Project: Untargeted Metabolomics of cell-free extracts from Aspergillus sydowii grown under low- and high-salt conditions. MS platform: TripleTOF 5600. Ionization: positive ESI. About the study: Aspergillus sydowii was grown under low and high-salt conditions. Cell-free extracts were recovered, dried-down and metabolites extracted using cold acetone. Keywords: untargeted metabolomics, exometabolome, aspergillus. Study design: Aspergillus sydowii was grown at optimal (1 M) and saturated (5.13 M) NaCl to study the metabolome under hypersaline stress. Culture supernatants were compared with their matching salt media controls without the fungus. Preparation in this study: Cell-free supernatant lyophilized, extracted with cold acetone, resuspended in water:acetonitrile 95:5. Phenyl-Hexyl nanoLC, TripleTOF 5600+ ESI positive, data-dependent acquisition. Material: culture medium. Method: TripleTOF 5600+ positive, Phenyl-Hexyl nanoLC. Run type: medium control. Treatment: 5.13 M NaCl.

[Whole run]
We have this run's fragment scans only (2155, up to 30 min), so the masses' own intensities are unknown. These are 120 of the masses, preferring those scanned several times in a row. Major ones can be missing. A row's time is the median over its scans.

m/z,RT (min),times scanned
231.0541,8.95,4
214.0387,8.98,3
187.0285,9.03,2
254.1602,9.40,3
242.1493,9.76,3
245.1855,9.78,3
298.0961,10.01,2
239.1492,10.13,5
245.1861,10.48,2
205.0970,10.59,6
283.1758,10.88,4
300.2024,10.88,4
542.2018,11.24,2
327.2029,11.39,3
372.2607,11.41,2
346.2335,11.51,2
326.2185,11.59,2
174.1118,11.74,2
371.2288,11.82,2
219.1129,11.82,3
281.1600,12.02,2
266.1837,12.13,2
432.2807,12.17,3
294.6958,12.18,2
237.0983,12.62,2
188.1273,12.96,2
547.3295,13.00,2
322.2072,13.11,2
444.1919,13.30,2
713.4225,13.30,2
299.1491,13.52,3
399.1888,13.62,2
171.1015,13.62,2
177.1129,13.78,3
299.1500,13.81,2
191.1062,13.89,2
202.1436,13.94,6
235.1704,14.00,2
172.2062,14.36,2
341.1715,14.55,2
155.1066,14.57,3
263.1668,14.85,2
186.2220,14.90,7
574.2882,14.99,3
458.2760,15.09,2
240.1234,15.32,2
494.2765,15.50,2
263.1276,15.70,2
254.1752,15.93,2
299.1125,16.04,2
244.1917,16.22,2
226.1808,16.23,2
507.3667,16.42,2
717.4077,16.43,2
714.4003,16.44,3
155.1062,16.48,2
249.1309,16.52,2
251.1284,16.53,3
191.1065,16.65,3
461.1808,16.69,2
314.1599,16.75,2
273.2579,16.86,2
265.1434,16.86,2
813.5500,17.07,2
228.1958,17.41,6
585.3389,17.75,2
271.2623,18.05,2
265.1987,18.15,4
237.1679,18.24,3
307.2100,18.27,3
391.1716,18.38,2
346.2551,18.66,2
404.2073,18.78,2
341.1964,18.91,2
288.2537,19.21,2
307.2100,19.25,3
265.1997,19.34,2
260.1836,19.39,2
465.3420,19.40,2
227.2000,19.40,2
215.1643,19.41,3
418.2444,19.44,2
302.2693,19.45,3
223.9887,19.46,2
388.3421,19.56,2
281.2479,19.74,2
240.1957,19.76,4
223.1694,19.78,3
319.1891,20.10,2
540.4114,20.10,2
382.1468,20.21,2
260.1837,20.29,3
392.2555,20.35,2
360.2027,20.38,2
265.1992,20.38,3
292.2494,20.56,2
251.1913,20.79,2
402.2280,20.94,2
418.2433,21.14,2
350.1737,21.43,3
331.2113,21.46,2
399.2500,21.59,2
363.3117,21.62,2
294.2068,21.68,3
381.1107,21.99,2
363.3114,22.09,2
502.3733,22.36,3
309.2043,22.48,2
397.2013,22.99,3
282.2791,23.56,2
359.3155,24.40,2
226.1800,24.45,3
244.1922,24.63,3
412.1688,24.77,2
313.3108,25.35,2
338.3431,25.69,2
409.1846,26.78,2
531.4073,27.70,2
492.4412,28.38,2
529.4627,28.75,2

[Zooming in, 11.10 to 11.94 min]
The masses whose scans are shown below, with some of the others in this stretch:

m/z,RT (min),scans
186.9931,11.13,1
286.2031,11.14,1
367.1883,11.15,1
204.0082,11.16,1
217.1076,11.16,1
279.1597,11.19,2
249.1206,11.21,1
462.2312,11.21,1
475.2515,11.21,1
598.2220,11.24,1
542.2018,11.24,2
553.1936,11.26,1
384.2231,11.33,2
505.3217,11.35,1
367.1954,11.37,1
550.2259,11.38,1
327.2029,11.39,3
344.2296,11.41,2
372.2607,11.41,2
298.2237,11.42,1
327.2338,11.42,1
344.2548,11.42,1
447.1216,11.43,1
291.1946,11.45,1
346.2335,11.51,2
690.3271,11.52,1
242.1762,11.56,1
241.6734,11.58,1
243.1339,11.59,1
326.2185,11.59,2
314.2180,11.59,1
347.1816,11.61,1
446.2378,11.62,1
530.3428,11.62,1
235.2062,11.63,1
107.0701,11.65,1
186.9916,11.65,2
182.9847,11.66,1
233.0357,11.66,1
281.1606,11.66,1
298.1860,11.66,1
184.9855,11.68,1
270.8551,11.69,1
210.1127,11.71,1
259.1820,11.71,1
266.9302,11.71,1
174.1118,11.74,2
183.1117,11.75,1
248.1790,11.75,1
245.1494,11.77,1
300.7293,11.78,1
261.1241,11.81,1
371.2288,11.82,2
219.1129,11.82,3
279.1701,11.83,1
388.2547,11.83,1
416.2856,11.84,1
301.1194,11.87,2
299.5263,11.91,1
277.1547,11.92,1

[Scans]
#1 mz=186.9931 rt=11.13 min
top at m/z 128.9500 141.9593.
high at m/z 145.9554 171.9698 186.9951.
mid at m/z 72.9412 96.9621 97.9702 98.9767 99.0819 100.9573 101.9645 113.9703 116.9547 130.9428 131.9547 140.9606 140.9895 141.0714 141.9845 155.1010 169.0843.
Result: Reads as inorganic or metal-containing ion.

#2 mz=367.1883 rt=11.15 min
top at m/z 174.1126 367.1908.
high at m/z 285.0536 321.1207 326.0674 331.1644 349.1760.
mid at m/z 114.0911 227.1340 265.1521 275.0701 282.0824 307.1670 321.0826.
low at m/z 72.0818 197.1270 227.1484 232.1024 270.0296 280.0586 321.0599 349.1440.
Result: Tentative composition C18H27N2O6+.
Candidates for C18H26N2O6 [M+H]+, with the chance of each:
CCOC(=O)c1c(C)[nH]c(C(=O)OCC(=O)N2CC(C)OC(C)C2)c1C (0.10)
something else (0.90)
Assigned peaks:
114.0911 = C6H12NO+
174.1126 = C8H16NO3+
307.1670 = C16H23N2O4+ (loss of C2H4O2)
321.1207 = C16H19NO6+•
331.1644 = C18H23N2O4+ (loss of 2 H2O)
349.1760 = C18H25N2O5+ (loss of H2O)
367.1908 = C18H27N2O6+ (precursor)

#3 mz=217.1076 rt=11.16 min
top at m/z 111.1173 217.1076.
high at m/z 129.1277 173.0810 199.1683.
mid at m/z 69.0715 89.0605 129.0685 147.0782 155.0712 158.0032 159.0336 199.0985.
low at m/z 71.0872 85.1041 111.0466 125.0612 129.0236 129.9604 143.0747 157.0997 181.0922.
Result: Tentative composition C10H17O5+. The call may need more than this one scan.
Candidates, with the chance of each:
Lactone G (AA-DEG), O=C1CCCCC(=O)OCCOCCO1 as [M+H]+ (0.23)
bis(2-hydroxyethyl) hexanedioate, O=C(CCCCC(=O)OCCO)OCCO as [M+H-H2O]+ (0.07)
6-[2-(2-hydroxyethoxy)ethoxy]-6-oxohexanoic acid, O=C(O)CCCCC(=O)OCCOCCO as [M+H-H2O]+ (0.03)
something else (0.67)
Assigned peaks:
89.0605 = C4H9O2+
111.1173 = C8H15+
125.0612 = C7H9O2+ (loss of C3H8O3)
129.1277 = C8H17O+ (loss of C2O4)
155.0712 = C8H11O3+ (loss of C2H6O2)
173.0810 = C8H13O4+ (loss of C2H4O)
199.0985 = C10H15O4+ (loss of H2O)
217.1076 = C10H17O5+ (precursor)

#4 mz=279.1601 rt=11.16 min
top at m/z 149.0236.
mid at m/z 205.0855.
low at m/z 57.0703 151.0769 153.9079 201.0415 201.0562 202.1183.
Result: Likely Dibutyl phthalate, CCCCOC(=O)c1ccccc1C(=O)OCCCC or a close isomer (C16H22O4, [M+H]+). Likely class: Benzene and substituted derivatives.
Assigned peaks:
149.0236 = C8H5O3+
205.0855 = C12H13O3+ (loss of C4H10O)

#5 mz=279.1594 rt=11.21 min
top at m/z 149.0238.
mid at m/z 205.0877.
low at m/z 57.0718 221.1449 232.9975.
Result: Tentatively Dibutyl phthalate, CCCCOC(=O)c1ccccc1C(=O)OCCCC or a related isomer (C16H22O4, [M+H]+). Likely class: Benzene and substituted derivatives.
Candidates for C16H22O4 [M+H]+, with the chance of each:
Dibutyl phthalate, CCCCOC(=O)c1ccccc1C(=O)OCCCC (0.43)
Butyl isobutyl phthalate, CCCCOC(=O)c1ccccc1C(=O)OCC(C)C (0.14)
Octyl hydrogen phthalate, CCCCCCCCOC(=O)c1ccccc1C(=O)O (0.10)
Diisobutyl phthalate, CC(C)COC(=O)c1ccccc1C(=O)OCC(C)C (0.04)
something else (0.29)
Assigned peaks:
149.0238 = C8H5O3+
205.0877 = C12H13O3+ (loss of C4H10O)

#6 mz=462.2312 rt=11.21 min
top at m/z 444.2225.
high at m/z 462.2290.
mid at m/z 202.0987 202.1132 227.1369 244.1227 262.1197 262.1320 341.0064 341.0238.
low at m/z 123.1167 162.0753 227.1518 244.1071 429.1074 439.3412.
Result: Likely formula C20H33N5O6 ([M+Na]+, ion C20H33N5NaO6+). Likely class: Polypeptides. Another ion of the same compound would help confirm this.
Assigned peaks:
202.0987 = C11H12N3O+
262.1197 = C13H16N3O3+
262.1320 = C12H16N5O2+
444.2225 = C20H31N5NaO5+ (loss of H2O)
462.2290 = C20H33N5NaO6+ (precursor)

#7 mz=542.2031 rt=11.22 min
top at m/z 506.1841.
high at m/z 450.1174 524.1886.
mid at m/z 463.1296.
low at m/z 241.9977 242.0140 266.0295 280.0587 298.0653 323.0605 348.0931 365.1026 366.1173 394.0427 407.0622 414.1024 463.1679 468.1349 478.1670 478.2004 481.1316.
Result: Precursor loses 2 H2O to 506.1841. Formula: undetermined. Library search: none.

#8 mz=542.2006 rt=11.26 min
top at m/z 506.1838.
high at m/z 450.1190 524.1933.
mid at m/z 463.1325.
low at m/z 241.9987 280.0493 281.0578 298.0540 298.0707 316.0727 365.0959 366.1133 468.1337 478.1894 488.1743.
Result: Precursor loses H2O to 524.1933, 2 H2O to 506.1838. Formula: undetermined. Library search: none.

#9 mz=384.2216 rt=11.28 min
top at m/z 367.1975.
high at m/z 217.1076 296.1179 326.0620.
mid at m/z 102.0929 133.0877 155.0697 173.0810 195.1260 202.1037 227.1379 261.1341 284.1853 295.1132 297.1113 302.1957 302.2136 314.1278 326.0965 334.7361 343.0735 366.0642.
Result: Precursor loses NH3 to 367.1975. Small ions: 102.0929 C5H12NO+. Formula: undetermined. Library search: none.

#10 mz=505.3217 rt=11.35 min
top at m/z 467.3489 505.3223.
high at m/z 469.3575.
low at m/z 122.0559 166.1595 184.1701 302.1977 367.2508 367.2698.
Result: Tentative composition C22H49O12+. Another ion of the same compound would help confirm this. Much of the strong signal is not assigned to this ion.

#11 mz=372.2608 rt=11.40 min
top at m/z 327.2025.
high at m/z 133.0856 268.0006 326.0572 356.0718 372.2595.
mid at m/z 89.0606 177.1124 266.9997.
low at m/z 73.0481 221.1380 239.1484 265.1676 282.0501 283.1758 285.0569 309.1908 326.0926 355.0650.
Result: Precursor loses C2H7N to 327.2025. Small ions: 89.0606 C4H9O2+. Formula: undetermined. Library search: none.

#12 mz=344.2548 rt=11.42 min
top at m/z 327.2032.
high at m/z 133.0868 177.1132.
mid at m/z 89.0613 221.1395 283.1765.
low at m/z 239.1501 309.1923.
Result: Tentative composition C17H34N3O4+. The call may need more than this one scan. Much of the strong signal is not assigned to this ion.

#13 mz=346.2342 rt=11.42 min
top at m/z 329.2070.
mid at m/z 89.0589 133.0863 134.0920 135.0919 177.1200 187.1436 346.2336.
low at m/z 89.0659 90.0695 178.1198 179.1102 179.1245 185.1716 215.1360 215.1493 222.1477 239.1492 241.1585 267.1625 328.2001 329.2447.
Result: Tentative composition C14H34NO8+. What was isolated is the M+2 isotope of that ion.

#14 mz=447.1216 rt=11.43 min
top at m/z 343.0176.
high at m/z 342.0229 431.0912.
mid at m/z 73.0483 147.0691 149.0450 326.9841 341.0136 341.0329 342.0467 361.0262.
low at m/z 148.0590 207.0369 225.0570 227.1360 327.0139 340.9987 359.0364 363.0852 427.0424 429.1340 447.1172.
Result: Reads as metal adduct ion.

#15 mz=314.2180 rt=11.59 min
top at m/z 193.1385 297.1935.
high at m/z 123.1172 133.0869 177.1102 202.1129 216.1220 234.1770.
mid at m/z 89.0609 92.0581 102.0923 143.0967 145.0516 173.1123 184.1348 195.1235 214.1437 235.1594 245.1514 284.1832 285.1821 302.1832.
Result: Precursor loses NH3 to 297.1935. Small ions: 102.0923 C5H12NO+, 89.0609 C4H9O2+. Formula: undetermined. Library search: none.

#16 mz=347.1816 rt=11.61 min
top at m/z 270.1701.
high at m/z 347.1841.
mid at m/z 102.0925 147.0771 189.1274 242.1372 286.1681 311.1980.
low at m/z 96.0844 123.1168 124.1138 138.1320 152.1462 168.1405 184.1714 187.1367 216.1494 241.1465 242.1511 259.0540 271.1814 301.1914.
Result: Small ions: 102.0925 C5H12NO+. Formula candidates: C15H27N2O7+ 0.24. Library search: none.

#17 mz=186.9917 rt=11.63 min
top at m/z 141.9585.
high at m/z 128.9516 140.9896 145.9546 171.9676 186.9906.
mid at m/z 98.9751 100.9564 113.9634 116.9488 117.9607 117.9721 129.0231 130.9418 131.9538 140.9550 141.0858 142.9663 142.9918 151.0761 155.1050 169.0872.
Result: Reads as inorganic or metal-containing ion.

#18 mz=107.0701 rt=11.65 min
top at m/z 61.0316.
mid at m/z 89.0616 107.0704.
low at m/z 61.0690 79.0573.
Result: Likely formula C4H10O3 ([M+H]+, ion C4H11O3+). Much of the strong signal is not assigned to this ion.

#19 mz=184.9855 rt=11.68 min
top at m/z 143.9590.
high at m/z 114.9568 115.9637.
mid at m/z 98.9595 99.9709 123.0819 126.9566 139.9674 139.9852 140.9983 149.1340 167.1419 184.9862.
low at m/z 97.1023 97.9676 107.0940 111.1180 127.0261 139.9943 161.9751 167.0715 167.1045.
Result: Reads as inorganic or metal-containing ion.

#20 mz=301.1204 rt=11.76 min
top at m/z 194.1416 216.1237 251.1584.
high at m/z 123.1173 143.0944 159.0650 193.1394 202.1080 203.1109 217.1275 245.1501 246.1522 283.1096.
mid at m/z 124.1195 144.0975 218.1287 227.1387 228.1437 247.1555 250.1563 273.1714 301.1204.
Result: Tentative composition C16H17N2O4+. This scan alone may not settle the call.

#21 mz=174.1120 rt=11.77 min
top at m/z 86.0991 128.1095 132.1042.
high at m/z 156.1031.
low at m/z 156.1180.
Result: Tentative composition C8H16NO3+. This scan alone may not settle the call.

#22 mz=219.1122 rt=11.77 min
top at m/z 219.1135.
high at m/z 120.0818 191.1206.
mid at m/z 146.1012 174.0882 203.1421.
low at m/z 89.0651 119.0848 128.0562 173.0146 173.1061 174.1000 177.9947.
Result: Tentative composition C12H15N2O2+. This scan alone may not settle the call.

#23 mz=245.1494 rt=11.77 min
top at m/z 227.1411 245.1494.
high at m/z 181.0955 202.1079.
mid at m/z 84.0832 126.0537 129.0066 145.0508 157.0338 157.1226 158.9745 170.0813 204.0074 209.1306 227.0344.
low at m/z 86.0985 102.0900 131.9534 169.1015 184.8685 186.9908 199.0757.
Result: Likely formula C11H20N2O4 ([M+H]+, ion C11H21N2O4+).
Candidates for C11H20N2O4 [M+H]+, with the chance of each:
NC1C2COC(O2)C(N2CCCC2CO)C1O (0.15)
something else (0.85)
Assigned peaks:
145.0508 = C6H9O4+
157.1226 = C9H17O2+ (loss of C2H4N2O2)
170.0813 = C8H12NO3+ (loss of C3H9NO)
202.1079 = C9H16NO4+ (loss of C2H5N)
209.1306 = C11H17N2O2+ (loss of 2 H2O)
227.1411 = C11H19N2O3+ (loss of H2O)
245.1494 = C11H21N2O4+ (precursor)

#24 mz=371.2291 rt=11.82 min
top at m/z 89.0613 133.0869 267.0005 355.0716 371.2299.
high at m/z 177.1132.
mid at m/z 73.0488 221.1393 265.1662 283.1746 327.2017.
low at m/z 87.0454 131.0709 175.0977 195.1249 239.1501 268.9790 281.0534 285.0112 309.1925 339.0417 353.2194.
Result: Reads as siloxane background ion.

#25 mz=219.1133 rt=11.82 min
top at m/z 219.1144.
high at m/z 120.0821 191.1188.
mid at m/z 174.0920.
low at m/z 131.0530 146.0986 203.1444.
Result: Likely formula C12H14N2O2 ([M+H]+, ion C12H15N2O2+).
Candidates for C12H14N2O2 [M+H]+, with the chance of each:
Cyclo(L-Phe-Ala), CC1NC(=O)C(Cc2ccccc2)NC1=O (0.48)
something else (0.52)
Assigned peaks:
120.0821 = C8H10N+ (loss of C4H5NO2)
174.0920 = C11H12NO+ (loss of CH3NO)
191.1188 = C11H15N2O+ (loss of CO)
219.1144 = C12H15N2O2+ (precursor)

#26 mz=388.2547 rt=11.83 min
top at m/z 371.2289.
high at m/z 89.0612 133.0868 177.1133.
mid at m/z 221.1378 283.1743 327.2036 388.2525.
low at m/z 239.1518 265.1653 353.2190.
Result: C16H34O9, seen as [M+NH4]+; assigned to Octaethylene glycol, OCCOCCOCCOCCOCCOCCOCCOCCO.
Candidates for C16H34O9 [M+NH4]+, with the chance of each:
Octaethylene glycol, OCCOCCOCCOCCOCCOCCOCCOCCO (0.91)
something else (0.09)
Assigned peaks:
89.0612 = C4H9O2+
133.0868 = C6H13O3+
177.1133 = C8H17O4+
283.1743 = C12H27O7+
327.2036 = C14H31O8+ (loss of C2H7NO)
371.2289 = C16H35O9+ (loss of NH3)
388.2525 = C16H38NO9+ (precursor)

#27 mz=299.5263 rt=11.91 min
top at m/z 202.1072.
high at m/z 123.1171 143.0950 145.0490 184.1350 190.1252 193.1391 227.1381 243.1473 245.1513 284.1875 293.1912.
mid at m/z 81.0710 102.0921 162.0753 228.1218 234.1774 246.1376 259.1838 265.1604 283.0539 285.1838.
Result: Small ions: 81.0710 C6H9+. Formula: undetermined. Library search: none.

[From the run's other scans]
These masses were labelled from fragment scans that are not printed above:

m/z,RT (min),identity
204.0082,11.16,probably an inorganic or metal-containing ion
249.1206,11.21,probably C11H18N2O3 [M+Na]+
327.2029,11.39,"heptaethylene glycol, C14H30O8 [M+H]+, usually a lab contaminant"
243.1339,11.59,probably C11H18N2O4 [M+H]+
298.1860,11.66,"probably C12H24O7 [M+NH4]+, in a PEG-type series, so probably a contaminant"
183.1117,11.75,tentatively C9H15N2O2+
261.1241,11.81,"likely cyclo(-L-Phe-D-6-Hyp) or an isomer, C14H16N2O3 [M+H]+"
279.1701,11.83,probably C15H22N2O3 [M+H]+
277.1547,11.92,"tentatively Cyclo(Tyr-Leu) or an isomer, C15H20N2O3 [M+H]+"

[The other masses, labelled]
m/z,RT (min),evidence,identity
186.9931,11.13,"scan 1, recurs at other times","probably an inorganic or metal-containing ion (perhaps background, or a peak's tail)"
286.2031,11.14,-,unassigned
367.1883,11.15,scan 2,tentatively C18H27N2O6+
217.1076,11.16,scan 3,tentatively C10H17O5+
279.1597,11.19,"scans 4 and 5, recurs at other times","likely Dibutyl phthalate or an isomer, C16H22O4 [M+H]+, usually a lab contaminant (perhaps background, or a peak's tail)"
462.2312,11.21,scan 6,probably C20H33N5O6 [M+Na]+
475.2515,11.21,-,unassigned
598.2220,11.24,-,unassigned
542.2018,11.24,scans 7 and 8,unassigned
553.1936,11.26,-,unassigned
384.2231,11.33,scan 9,unassigned
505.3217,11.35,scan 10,tentatively C22H49O12+ (the spectrum may be mixed)
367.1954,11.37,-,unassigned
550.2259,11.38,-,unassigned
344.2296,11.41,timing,"probably [M+NH4]+ of the molecule that gives 327.2029 (heptaethylene glycol), usually a lab contaminant"
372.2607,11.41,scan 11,unassigned
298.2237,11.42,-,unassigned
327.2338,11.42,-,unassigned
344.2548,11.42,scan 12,tentatively C17H34N3O4+ (the spectrum may be mixed)
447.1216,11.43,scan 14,probably a metal adduct ion
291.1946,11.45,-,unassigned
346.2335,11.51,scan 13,perhaps an isotope peak of C14H34NO8+
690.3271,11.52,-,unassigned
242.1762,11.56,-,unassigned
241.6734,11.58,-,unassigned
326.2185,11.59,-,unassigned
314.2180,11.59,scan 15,unassigned
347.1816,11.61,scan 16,unassigned
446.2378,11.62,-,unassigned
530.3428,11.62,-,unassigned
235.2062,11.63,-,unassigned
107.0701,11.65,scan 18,probably C4H10O3 [M+H]+ (the spectrum may be mixed)
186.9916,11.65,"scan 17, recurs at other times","probably an inorganic or metal-containing ion (perhaps background, or a peak's tail)"
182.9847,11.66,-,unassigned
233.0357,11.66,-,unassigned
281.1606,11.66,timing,"probably [M+H]+ of the molecule that gives 298.1860 (C12H24O7), in a PEG-type series, so probably a contaminant"
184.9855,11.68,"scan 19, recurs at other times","probably an inorganic or metal-containing ion (perhaps background, or a peak's tail)"
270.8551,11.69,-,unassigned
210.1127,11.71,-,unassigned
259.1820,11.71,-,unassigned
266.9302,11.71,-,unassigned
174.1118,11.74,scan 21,tentatively C8H16NO3+
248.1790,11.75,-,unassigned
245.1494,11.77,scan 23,probably C11H20N2O4 [M+H]+
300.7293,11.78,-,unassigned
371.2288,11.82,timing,"probably [M+H]+ of the molecule that gives 388.2547 (Octaethylene glycol), usually a lab contaminant"
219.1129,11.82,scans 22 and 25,probably C12H14N2O2 [M+H]+
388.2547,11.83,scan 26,"Octaethylene glycol, C16H34O9 [M+NH4]+, usually a lab contaminant"
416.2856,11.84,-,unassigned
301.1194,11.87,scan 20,tentatively C16H17N2O4+
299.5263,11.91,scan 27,unassigned

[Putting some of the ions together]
- At 11.39 min, 2 masses probably come from one molecule, heptaethylene glycol (C14H30O8), usually a lab contaminant: 327.2029 [M+H]+ and 344.2296 [M+NH4]+.
- At 11.66 min, 2 masses probably come from one molecule, C12H24O7, in a PEG-type series, so probably a contaminant: 298.1860 [M+NH4]+ and 281.1606 [M+H]+.
- At 11.83 min, 2 masses probably come from one molecule, Octaethylene glycol (C16H34O9), usually a lab contaminant: 388.2547 [M+NH4]+ and 371.2288 [M+H]+.